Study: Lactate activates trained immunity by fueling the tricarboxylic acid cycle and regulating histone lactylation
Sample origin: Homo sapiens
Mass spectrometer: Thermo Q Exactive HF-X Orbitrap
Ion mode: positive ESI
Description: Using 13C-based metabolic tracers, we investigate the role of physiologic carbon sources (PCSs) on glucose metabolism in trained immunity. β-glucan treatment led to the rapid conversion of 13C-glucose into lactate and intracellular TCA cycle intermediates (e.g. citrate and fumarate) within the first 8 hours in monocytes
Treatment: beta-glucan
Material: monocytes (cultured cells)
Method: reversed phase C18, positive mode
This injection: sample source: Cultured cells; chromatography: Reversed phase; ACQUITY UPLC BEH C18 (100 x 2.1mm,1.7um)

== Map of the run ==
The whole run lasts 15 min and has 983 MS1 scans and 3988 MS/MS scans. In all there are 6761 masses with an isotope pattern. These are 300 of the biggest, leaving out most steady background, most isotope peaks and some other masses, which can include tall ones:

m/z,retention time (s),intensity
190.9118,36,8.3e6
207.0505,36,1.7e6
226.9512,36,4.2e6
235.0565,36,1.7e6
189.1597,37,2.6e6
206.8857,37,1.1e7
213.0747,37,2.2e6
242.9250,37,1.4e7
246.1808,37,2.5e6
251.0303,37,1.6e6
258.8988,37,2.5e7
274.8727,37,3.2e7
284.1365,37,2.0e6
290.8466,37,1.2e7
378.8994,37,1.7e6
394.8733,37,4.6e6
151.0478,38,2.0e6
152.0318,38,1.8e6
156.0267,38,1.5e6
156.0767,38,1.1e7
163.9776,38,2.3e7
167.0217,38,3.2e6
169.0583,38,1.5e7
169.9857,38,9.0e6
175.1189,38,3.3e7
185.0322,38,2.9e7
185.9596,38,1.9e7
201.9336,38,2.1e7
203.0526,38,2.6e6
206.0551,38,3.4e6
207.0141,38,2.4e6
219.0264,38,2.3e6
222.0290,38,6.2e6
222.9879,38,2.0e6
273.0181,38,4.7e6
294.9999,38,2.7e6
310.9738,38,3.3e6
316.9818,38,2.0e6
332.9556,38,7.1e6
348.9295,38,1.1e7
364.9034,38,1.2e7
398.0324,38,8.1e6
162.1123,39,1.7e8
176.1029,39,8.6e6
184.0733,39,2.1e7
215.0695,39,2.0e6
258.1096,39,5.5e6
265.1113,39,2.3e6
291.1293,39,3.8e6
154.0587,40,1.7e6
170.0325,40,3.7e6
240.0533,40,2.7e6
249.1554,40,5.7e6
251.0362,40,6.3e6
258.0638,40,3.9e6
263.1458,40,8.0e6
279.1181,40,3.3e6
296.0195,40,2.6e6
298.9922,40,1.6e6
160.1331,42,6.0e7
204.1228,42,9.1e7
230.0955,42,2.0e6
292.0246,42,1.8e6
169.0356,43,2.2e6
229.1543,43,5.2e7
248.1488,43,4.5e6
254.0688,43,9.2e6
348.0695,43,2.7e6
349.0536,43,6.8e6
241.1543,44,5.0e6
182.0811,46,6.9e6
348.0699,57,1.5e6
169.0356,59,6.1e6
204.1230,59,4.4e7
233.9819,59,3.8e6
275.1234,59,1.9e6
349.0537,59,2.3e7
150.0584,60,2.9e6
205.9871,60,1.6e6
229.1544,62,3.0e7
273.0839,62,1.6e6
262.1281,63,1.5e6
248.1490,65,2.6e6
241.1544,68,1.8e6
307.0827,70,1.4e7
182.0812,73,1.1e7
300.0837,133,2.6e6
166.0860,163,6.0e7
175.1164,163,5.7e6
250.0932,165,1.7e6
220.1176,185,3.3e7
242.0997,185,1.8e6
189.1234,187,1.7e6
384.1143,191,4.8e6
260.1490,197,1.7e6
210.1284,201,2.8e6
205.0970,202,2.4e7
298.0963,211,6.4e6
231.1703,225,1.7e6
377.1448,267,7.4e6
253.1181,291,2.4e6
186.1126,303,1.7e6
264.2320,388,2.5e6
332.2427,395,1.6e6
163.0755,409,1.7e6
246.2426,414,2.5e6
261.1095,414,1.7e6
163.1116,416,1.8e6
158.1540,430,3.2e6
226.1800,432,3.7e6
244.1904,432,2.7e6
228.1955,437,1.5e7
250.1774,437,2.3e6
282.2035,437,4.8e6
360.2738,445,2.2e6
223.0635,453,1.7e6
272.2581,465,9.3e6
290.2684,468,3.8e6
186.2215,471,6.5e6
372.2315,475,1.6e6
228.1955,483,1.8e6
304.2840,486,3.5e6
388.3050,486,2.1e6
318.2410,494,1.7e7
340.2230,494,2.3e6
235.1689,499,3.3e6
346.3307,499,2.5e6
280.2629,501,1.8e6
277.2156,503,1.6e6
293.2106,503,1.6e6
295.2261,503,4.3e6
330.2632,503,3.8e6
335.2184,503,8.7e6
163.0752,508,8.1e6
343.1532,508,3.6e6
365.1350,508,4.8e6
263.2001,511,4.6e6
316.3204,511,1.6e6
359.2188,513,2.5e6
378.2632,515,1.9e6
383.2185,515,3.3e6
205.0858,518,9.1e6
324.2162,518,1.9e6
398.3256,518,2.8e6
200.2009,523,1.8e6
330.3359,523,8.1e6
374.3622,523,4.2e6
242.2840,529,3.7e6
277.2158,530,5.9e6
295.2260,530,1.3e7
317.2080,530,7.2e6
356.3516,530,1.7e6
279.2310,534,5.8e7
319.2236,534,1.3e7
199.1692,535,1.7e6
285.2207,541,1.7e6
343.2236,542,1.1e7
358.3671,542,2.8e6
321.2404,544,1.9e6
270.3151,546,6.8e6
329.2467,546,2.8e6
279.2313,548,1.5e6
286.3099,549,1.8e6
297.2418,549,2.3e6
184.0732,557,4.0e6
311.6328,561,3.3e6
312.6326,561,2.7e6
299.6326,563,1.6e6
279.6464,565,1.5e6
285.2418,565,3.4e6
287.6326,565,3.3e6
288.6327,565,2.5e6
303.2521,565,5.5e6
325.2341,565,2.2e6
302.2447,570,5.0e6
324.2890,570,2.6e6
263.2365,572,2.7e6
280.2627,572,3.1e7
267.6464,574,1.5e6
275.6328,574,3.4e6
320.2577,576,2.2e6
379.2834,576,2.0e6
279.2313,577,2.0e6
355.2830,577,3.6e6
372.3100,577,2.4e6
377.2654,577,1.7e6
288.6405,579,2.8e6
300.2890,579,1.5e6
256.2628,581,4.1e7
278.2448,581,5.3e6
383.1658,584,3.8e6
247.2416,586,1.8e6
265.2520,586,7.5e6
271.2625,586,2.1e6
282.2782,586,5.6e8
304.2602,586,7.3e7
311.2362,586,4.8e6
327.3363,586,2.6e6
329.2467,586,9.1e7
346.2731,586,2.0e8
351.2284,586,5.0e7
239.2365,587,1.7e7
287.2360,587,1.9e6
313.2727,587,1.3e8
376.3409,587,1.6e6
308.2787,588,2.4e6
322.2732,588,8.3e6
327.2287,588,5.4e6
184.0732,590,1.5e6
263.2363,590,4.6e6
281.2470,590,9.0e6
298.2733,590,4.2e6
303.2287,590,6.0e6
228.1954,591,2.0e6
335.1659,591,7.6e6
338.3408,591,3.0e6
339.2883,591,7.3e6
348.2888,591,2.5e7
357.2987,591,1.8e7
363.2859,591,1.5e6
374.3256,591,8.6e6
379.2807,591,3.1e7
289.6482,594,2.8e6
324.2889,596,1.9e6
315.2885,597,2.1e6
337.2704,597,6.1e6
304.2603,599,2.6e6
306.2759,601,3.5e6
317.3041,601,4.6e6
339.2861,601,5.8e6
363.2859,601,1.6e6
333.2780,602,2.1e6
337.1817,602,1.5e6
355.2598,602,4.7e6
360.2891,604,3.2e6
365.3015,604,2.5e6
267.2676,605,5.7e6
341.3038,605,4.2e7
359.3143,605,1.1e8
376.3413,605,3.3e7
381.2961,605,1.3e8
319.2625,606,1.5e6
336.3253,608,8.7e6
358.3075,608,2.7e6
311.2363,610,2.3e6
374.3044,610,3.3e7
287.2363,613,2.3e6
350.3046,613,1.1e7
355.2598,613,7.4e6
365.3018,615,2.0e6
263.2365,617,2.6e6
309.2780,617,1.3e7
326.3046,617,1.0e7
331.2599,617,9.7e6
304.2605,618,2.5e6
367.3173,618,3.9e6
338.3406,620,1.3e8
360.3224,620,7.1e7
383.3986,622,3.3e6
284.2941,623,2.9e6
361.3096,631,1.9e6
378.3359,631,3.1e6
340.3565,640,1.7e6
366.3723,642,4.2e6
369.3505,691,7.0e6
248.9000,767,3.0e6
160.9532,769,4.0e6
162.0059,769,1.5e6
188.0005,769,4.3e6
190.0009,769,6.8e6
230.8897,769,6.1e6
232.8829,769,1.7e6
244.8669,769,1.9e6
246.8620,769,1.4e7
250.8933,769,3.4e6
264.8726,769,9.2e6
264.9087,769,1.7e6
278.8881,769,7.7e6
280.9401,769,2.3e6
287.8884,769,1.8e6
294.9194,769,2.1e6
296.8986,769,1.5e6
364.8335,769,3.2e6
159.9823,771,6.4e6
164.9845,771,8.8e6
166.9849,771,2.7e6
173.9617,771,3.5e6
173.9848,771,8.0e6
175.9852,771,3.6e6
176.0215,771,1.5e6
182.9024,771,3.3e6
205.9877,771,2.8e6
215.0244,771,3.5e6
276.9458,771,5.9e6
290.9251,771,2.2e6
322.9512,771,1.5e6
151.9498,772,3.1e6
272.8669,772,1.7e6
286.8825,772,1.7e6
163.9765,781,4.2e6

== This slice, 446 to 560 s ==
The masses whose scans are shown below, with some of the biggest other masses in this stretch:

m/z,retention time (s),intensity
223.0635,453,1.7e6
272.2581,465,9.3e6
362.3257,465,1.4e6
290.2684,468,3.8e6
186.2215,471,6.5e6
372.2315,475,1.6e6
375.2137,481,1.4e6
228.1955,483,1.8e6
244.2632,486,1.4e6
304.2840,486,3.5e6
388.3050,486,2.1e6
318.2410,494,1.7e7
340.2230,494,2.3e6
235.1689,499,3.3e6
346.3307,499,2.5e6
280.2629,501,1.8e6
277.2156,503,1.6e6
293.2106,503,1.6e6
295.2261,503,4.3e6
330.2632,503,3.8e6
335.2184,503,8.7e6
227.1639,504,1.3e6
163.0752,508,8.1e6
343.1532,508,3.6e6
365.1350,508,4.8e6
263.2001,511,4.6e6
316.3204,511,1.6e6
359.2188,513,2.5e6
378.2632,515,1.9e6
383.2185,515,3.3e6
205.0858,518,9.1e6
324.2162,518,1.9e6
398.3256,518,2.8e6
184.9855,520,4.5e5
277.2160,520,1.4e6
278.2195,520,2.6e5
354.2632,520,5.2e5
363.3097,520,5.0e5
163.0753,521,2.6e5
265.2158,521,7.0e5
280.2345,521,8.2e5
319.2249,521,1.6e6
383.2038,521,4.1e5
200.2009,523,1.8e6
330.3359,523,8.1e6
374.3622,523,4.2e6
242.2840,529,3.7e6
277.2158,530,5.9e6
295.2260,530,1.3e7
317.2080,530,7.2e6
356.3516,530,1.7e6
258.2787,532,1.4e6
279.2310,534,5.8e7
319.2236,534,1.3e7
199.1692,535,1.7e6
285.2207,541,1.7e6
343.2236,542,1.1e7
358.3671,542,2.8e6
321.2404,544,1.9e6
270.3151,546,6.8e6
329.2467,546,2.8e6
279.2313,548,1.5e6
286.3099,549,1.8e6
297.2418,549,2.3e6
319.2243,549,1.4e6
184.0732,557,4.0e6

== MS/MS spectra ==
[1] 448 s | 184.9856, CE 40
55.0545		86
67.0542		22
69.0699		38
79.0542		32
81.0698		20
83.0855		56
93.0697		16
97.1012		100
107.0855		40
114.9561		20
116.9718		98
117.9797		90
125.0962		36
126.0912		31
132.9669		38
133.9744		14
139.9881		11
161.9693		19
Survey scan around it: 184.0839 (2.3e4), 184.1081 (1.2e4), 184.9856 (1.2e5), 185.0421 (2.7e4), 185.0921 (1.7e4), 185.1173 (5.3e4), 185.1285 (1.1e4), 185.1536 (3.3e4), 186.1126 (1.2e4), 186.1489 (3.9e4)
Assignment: No annotation. The spectrum may be mixed.

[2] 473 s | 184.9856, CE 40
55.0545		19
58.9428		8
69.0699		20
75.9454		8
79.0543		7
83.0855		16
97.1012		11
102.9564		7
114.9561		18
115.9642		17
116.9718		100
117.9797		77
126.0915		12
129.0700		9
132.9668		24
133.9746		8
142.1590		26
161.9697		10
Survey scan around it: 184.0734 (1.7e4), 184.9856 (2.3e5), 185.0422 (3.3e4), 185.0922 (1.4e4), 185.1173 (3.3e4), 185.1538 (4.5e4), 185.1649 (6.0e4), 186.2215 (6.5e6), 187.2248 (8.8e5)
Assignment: Reads as inorganic or metal-containing ion. A better scan would help confirm this. The spectrum may be mixed.

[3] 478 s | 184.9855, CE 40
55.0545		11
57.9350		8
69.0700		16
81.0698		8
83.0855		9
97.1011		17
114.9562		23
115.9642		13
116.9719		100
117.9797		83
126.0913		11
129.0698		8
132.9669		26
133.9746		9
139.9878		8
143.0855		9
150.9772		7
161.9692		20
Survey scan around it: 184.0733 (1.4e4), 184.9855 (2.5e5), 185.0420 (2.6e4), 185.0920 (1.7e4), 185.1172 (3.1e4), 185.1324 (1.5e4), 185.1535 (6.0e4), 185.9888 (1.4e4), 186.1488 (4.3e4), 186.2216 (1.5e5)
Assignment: Reads as inorganic or metal-containing ion. A better scan would help confirm this.

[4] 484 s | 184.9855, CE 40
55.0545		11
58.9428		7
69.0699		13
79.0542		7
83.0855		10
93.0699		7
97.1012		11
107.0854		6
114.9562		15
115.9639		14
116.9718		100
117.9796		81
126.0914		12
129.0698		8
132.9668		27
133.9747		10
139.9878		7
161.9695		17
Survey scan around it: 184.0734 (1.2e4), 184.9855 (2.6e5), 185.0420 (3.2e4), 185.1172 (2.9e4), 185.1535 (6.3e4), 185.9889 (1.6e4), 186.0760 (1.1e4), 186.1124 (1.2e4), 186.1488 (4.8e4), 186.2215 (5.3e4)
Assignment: Reads as inorganic or metal-containing ion.

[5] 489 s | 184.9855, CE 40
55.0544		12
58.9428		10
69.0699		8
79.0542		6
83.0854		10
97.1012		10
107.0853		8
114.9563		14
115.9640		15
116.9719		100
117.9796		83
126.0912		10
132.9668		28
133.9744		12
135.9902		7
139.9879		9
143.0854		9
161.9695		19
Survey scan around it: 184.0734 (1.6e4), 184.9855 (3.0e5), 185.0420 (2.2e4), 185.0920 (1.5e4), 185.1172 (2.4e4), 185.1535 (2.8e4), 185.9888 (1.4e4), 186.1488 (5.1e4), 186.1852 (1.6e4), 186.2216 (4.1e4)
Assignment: Reads as inorganic or metal-containing ion.

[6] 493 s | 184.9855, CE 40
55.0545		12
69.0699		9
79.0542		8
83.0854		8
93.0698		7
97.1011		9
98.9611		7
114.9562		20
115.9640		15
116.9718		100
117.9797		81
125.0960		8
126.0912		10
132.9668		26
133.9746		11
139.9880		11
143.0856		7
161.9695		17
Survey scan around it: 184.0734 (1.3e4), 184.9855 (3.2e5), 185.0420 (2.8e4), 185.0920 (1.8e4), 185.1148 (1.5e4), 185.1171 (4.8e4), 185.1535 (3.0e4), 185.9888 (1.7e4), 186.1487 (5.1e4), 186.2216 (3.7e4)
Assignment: Reads as inorganic or metal-containing ion.

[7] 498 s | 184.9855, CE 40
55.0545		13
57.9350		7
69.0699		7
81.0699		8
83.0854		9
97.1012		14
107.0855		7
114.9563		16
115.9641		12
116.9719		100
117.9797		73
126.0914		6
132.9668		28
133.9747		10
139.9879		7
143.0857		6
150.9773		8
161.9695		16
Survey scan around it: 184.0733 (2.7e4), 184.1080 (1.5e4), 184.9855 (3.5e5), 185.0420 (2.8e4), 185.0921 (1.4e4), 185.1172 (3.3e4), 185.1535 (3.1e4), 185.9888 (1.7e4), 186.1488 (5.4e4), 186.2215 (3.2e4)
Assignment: Reads as inorganic or metal-containing ion.

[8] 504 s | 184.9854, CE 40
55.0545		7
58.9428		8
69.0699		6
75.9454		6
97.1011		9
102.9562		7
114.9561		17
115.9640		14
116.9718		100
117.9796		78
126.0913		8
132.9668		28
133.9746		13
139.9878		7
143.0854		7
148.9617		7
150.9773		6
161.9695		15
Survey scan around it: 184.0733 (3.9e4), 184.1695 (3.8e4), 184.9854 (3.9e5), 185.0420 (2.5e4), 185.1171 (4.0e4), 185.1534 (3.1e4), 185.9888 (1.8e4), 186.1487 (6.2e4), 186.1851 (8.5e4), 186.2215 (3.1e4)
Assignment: Reads as inorganic or metal-containing ion.

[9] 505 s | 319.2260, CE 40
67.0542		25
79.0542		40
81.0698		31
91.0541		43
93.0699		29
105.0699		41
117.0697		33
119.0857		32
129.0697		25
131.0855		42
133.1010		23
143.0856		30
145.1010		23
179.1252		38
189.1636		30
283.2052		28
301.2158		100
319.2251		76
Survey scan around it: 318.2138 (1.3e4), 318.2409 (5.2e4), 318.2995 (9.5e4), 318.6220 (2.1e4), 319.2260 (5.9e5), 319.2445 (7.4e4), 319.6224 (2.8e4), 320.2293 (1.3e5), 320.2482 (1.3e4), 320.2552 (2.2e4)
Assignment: Composition C20H31O3+; not identified further.
Peaks: 319.2251 precursor; 301.2158 C20H29O2+ (loss of H2O); 283.2052 C20H27O+ (loss of 2 H2O); 189.1636 C14H21+ (loss of C6H10O3); 145.1010 C11H13+ (loss of C9H18O3); 143.0856 C11H11+ (loss of C9H20O3); 133.1010 C10H13+ (loss of C10H18O3); 131.0855 C10H11+ (loss of C10H20O3); 129.0697 C10H9+ (loss of C10H22O3); 119.0857 C9H11+; 117.0697 C9H9+; 105.0699 C8H9+; 93.0699 C7H9+; 91.0541 C7H7+; 81.0698 C6H9+; 79.0542 C6H7+; 67.0542 C5H7+

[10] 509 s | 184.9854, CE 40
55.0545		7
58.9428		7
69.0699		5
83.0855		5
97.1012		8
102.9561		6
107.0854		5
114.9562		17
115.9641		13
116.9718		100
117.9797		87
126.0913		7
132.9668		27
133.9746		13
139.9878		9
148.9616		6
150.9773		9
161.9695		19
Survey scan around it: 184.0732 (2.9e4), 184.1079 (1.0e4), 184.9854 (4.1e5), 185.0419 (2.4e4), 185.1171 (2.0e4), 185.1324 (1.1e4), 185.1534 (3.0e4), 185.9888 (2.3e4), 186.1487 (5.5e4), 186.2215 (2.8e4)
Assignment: Reads as inorganic or metal-containing ion.

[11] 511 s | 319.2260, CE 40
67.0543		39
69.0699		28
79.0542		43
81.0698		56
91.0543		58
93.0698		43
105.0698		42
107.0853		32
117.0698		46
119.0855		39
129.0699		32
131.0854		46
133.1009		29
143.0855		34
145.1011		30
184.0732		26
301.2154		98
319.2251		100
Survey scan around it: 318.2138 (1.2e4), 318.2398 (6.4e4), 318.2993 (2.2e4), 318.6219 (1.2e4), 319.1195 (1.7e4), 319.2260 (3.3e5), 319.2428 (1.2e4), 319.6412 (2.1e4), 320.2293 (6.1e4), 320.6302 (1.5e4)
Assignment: Composition C20H31O3+; not identified further.
Peaks: 319.2251 precursor; 301.2154 C20H29O2+ (loss of H2O); 145.1011 C11H13+ (loss of C9H18O3); 143.0855 C11H11+ (loss of C9H20O3); 133.1009 C10H13+ (loss of C10H18O3); 131.0854 C10H11+ (loss of C10H20O3); 129.0699 C10H9+ (loss of C10H22O3); 119.0855 C9H11+; 117.0698 C9H9+; 107.0853 C8H11+; 105.0698 C8H9+; 93.0698 C7H9+; 91.0543 C7H7+; 81.0698 C6H9+; 79.0542 C6H7+; 69.0699 C5H9+; 67.0543 C5H7+

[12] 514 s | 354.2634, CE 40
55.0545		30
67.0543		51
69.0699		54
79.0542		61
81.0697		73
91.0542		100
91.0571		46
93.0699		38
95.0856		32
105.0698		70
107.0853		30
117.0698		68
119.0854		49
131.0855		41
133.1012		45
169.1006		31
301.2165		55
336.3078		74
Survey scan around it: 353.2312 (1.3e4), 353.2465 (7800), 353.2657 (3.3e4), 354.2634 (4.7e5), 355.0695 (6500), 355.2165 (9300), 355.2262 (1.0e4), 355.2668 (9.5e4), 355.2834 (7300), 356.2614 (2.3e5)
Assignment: Composition C20H36NO4+; not identified further.
Peaks: 301.2165 C20H29O2+ (loss of 2 H2O + NH3); 169.1006 C13H13+; 133.1012 C10H13+; 131.0855 C10H11+; 119.0854 C9H11+; 117.0698 C9H9+; 107.0853 C8H11+; 105.0698 C8H9+; 95.0856 C7H11+; 93.0699 C7H9+; 91.0542 C7H7+; 81.0697 C6H9+; 79.0542 C6H7+; 69.0699 C5H9+; 67.0543 C5H7+; 55.0545 C4H7+

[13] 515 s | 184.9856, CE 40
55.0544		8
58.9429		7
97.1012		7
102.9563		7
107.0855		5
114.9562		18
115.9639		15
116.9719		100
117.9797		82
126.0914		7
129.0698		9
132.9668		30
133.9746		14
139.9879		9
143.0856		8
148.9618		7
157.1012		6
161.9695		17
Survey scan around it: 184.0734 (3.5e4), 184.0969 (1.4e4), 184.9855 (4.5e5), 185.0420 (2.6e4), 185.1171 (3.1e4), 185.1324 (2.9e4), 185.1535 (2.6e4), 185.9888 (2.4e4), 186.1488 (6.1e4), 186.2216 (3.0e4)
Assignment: Reads as inorganic or metal-containing ion.

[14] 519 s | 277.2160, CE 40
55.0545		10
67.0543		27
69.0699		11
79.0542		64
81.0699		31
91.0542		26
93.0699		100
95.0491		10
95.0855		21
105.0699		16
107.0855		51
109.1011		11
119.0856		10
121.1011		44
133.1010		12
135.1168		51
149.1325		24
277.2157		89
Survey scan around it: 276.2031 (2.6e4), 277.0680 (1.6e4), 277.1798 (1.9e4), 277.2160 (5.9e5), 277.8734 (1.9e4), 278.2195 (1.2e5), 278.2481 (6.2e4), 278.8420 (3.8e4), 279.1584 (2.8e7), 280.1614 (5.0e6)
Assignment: Composition C18H29O2+; not identified further.
Peaks: 277.2157 precursor; 149.1325 C11H17+ (loss of C7H12O2); 135.1168 C10H15+ (loss of C8H14O2); 133.1010 C10H13+ (loss of C8H16O2); 121.1011 C9H13+ (loss of C9H16O2); 119.0856 C9H11+ (loss of C9H18O2); 109.1011 C8H13+ (loss of C10H16O2); 107.0855 C8H11+ (loss of C10H18O2); 105.0699 C8H9+ (loss of C10H20O2); 95.0855 C7H11+ (loss of C11H18O2); 95.0491 C6H7O+ (loss of C12H22O); 93.0699 C7H9+ (loss of C11H20O2); 91.0542 C7H7+ (loss of C11H22O2); 81.0699 C6H9+ (loss of C12H20O2); 79.0542 C6H7+ (loss of C12H22O2); 69.0699 C5H9+; 67.0543 C5H7+; 55.0545 C4H7+

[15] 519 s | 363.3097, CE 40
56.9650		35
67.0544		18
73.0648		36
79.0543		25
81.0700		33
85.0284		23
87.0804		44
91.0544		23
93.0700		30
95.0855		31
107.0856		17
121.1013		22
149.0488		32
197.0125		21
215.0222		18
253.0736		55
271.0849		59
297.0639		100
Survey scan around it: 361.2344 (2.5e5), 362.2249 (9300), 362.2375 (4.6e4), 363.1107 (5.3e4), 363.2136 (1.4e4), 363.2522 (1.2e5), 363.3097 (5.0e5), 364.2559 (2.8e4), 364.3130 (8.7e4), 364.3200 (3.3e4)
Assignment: Ion formula probably C20H43O5+. This spectrum alone may not be enough to confirm it.
Peaks: 121.1013 C9H13+; 107.0856 C8H11+; 95.0855 C7H11+; 93.0700 C7H9+; 91.0544 C7H7+; 87.0804 C5H11O+; 85.0284 C4H5O2+; 81.0700 C6H9+; 79.0543 C6H7+; 73.0648 C4H9O+; 67.0544 C5H7+

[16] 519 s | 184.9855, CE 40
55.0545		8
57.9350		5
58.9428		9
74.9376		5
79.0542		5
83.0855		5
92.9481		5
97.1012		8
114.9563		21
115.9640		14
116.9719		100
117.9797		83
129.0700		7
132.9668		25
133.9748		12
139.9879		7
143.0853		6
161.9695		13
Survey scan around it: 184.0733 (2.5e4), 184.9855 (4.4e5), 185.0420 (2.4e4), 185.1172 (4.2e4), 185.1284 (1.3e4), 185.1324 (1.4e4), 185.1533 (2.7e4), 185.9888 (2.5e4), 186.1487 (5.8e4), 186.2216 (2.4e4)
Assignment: Reads as inorganic or metal-containing ion.

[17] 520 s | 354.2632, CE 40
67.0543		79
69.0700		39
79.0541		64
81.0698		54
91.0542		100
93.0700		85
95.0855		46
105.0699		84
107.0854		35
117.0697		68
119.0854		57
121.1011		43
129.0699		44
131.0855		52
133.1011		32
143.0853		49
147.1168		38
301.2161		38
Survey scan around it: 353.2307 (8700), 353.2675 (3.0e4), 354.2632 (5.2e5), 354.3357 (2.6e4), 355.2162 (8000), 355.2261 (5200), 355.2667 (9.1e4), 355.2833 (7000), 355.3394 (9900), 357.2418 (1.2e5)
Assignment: Composition C20H36NO4+; not identified further.
Peaks: 301.2161 C20H29O2+ (loss of 2 H2O + NH3); 147.1168 C11H15+; 143.0853 C11H11+; 133.1011 C10H13+; 131.0855 C10H11+; 129.0699 C10H9+; 121.1011 C9H13+; 119.0854 C9H11+; 117.0697 C9H9+; 107.0854 C8H11+; 105.0699 C8H9+; 95.0855 C7H11+; 93.0700 C7H9+; 91.0542 C7H7+; 81.0698 C6H9+; 79.0541 C6H7+; 69.0700 C5H9+; 67.0543 C5H7+

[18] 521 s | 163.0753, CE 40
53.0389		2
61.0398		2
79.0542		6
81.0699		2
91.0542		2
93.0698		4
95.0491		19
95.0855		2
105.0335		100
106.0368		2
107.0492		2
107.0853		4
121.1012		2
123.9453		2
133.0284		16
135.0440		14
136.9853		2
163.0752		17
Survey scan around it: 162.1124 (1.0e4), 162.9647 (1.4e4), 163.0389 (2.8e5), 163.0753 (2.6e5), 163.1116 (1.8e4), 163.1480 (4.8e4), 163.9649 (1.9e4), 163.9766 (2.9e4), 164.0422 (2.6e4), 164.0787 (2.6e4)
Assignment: Composition C10H11O2+; not identified further.
Structure candidates for C10H10O2 [M+H]+, most likely first: 0.29 Allyl benzoate, C=CCOC(=O)c1ccccc1; 0.05 Benzoylacetone, CC(=O)CC(=O)c1ccccc1; 0.66 not listed
Peaks: 163.0752 precursor; 135.0440 C8H7O2+ (loss of C2H4); 133.0284 C8H5O2+ (loss of C2H6); 105.0335 C7H5O+ (loss of C3H6O); 95.0491 C6H7O+ (loss of C4H4O); 79.0542 C6H7+ (loss of C4H4O2)

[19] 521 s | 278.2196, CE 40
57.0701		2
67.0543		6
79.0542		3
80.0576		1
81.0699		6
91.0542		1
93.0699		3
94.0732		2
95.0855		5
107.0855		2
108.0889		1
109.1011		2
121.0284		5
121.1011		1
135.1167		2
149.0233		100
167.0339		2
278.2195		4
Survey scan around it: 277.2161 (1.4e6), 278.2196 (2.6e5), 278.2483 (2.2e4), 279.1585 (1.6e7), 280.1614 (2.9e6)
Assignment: Composition C18H29O2+; not identified further. What was isolated is the M+1 isotope of that ion.

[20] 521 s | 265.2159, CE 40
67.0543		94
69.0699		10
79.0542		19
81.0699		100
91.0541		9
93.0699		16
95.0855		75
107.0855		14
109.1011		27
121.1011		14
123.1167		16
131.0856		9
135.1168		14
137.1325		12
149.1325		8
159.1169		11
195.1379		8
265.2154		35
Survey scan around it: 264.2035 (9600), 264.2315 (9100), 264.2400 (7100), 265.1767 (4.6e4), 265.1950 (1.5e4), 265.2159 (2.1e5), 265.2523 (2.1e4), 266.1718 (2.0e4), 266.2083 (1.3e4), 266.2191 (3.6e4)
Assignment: Composition C17H29O2+; not identified further.
Peaks: 265.2154 precursor; 195.1379 C12H19O2+ (loss of C5H10); 149.1325 C11H17+ (loss of C6H12O2); 137.1325 C10H17+ (loss of C7H12O2); 135.1168 C10H15+ (loss of C7H14O2); 131.0856 C10H11+; 123.1167 C9H15+ (loss of C8H14O2); 121.1011 C9H13+ (loss of C8H16O2); 109.1011 C8H13+ (loss of C9H16O2); 107.0855 C8H11+ (loss of C9H18O2); 95.0855 C7H11+ (loss of C10H18O2); 93.0699 C7H9+ (loss of C10H20O2); 91.0541 C7H7+ (loss of C10H22O2); 81.0699 C6H9+ (loss of C11H20O2); 79.0542 C6H7+ (loss of C11H22O2); 69.0699 C5H9+ (loss of C12H20O2); 67.0543 C5H7+ (loss of C12H22O2)

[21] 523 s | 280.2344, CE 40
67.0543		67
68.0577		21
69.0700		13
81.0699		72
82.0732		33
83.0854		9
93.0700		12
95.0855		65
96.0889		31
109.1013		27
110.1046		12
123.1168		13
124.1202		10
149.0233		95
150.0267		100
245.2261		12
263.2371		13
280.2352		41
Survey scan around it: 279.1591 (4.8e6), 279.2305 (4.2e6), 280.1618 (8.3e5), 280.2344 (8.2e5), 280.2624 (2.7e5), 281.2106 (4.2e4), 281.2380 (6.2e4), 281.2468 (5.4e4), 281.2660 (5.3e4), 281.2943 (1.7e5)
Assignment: Composition C18H31O2+; not identified further. What was isolated is the M+1 isotope of that ion. The spectrum may be mixed.

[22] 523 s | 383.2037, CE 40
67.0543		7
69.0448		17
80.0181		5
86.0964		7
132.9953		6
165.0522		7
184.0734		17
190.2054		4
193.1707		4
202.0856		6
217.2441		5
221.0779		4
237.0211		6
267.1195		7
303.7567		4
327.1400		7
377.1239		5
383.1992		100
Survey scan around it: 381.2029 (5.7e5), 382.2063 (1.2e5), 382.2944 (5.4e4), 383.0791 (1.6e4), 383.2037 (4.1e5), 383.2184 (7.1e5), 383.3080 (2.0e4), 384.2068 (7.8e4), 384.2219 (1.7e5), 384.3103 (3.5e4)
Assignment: Low-mass fragments fit 86.0964 C5H12N+, 69.0448 C3H5N2+, 67.0543 C5H7+. The spectrum may be mixed.

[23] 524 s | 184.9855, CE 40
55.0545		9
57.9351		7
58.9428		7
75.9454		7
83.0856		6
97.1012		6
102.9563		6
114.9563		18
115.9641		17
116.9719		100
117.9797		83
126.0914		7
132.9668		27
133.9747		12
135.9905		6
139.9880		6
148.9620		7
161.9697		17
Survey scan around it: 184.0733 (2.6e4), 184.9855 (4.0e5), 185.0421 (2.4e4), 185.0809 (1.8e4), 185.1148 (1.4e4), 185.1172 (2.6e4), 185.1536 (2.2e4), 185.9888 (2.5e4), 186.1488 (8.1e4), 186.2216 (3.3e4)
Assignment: Reads as inorganic or metal-containing ion.

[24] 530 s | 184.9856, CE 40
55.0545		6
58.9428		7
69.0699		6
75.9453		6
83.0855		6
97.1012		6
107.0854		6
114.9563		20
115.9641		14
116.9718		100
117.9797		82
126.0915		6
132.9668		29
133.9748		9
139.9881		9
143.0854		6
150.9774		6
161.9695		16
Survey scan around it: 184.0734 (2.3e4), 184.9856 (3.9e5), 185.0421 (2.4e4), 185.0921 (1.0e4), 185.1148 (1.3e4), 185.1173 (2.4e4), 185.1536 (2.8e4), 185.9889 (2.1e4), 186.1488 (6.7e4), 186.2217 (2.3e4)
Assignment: Reads as inorganic or metal-containing ion.

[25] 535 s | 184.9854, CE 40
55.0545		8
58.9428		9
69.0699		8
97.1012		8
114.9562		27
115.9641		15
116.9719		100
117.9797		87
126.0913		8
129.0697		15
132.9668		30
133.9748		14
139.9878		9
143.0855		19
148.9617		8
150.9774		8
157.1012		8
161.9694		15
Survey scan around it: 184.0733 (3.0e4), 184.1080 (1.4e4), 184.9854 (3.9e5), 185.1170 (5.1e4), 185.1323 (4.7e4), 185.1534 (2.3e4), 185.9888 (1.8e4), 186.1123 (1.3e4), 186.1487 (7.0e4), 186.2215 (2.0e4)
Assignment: Reads as inorganic or metal-containing ion.

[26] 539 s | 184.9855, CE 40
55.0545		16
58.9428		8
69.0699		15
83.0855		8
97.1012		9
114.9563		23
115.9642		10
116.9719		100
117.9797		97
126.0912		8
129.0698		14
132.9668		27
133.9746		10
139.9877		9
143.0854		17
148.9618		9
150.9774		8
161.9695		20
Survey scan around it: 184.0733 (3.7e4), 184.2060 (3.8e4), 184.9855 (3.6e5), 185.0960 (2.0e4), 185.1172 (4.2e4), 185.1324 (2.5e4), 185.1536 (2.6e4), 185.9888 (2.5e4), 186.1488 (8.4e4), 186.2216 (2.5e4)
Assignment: Reads as inorganic or metal-containing ion.

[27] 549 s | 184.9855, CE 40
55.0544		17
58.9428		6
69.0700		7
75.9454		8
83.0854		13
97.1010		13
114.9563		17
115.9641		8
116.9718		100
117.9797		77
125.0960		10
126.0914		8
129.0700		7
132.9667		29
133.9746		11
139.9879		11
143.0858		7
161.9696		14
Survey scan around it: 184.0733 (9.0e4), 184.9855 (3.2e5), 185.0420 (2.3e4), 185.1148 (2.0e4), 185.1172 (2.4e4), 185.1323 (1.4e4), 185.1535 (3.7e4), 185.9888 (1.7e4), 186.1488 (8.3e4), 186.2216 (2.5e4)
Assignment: Reads as inorganic or metal-containing ion.

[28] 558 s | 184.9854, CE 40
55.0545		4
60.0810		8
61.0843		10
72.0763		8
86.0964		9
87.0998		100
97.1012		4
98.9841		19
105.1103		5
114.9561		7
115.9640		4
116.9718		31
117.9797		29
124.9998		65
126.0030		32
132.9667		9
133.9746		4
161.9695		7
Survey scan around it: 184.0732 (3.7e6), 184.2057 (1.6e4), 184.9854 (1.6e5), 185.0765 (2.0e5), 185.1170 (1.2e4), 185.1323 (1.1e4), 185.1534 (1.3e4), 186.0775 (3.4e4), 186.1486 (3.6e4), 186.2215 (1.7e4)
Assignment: Reads as inorganic or metal-containing ion. A better scan would help confirm this. The spectrum may be mixed.

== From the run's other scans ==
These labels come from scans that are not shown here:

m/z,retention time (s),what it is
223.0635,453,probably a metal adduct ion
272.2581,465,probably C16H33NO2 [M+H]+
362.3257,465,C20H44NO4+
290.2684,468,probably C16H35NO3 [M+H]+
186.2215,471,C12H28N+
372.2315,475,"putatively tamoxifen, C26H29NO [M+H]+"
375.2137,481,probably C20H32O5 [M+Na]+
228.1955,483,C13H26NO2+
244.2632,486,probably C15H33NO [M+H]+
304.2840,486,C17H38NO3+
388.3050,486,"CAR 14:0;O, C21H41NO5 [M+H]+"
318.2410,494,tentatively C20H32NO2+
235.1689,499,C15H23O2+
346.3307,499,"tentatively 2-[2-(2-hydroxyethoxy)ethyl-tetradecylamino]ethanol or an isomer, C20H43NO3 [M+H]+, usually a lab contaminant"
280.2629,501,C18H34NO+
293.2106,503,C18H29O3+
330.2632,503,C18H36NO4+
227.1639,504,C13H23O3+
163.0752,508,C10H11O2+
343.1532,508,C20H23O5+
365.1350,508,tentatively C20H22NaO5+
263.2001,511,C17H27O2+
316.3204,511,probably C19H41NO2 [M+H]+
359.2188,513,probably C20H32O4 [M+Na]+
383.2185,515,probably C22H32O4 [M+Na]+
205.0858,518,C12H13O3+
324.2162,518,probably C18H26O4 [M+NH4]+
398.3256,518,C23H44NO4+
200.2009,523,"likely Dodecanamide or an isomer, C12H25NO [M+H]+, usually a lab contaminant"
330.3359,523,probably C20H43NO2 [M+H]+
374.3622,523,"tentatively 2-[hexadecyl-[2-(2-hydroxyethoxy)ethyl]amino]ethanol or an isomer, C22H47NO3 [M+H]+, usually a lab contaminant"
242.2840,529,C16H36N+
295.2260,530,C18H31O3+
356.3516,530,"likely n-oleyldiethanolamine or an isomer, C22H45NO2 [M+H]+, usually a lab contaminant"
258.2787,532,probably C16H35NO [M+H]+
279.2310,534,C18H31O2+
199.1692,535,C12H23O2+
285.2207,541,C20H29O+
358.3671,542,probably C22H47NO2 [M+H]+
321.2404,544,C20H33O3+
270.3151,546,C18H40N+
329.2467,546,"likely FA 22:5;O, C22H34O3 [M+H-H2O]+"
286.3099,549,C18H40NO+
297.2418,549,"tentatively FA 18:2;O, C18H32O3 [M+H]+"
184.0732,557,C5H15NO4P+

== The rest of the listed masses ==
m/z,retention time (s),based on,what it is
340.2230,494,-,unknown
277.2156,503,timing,probably [M+H-2H2O]+ of the molecule that gives 330.2632 (C18H32O4)
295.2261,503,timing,probably [M+H-H2O]+ of the molecule that gives 330.2632 (C18H32O4)
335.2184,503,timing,probably [M+Na]+ of the molecule that gives 330.2632 (C18H32O4)
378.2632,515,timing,probably [M+NH4]+ of the molecule that gives 383.2185 (C22H32O4)
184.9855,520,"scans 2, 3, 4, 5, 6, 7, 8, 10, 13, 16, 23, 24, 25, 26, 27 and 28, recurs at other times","probably an inorganic or metal-containing ion (perhaps background, or a peak's tail)"
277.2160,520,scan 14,C18H29O2+
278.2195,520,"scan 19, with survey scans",probably an isotope peak of 277.2160
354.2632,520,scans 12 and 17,C20H36NO4+
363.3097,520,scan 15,tentatively C20H43O5+
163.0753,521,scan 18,C10H11O2+
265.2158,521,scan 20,C17H29O2+
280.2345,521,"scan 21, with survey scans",probably an isotope peak of 279.2307
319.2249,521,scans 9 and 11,C20H31O3+
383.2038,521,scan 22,unknown
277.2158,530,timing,probably [M+H-H2O]+ of the molecule that gives 295.2260 (C18H30O3)
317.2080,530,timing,probably [M+Na]+ of the molecule that gives 295.2260 (C18H30O3)
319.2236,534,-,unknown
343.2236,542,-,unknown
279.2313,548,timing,probably [M+H-H2O]+ of the molecule that gives 297.2418 (tentatively FA 18:2;O)
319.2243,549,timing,probably [M+Na]+ of the molecule that gives 297.2418 (tentatively FA 18:2;O)

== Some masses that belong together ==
- At 503 s, 4 masses probably come from one molecule, C18H32O4: 330.2632 [M+NH4]+, 335.2184 [M+Na]+, 295.2261 [M+H-H2O]+ and 277.2156 [M+H-2H2O]+.
- At 515 s, 2 masses probably come from one molecule, C22H32O4: 383.2185 [M+Na]+ and 378.2632 [M+NH4]+.
- At 530 s, 3 masses probably come from one molecule, C18H30O3: 295.2260 [M+H]+, 317.2080 [M+Na]+ and 277.2158 [M+H-H2O]+.
- At 549 s, 3 masses probably come from one molecule, tentatively FA 18:2;O (C18H32O3): 297.2418 [M+H]+, 319.2243 [M+Na]+ and 279.2313 [M+H-H2O]+.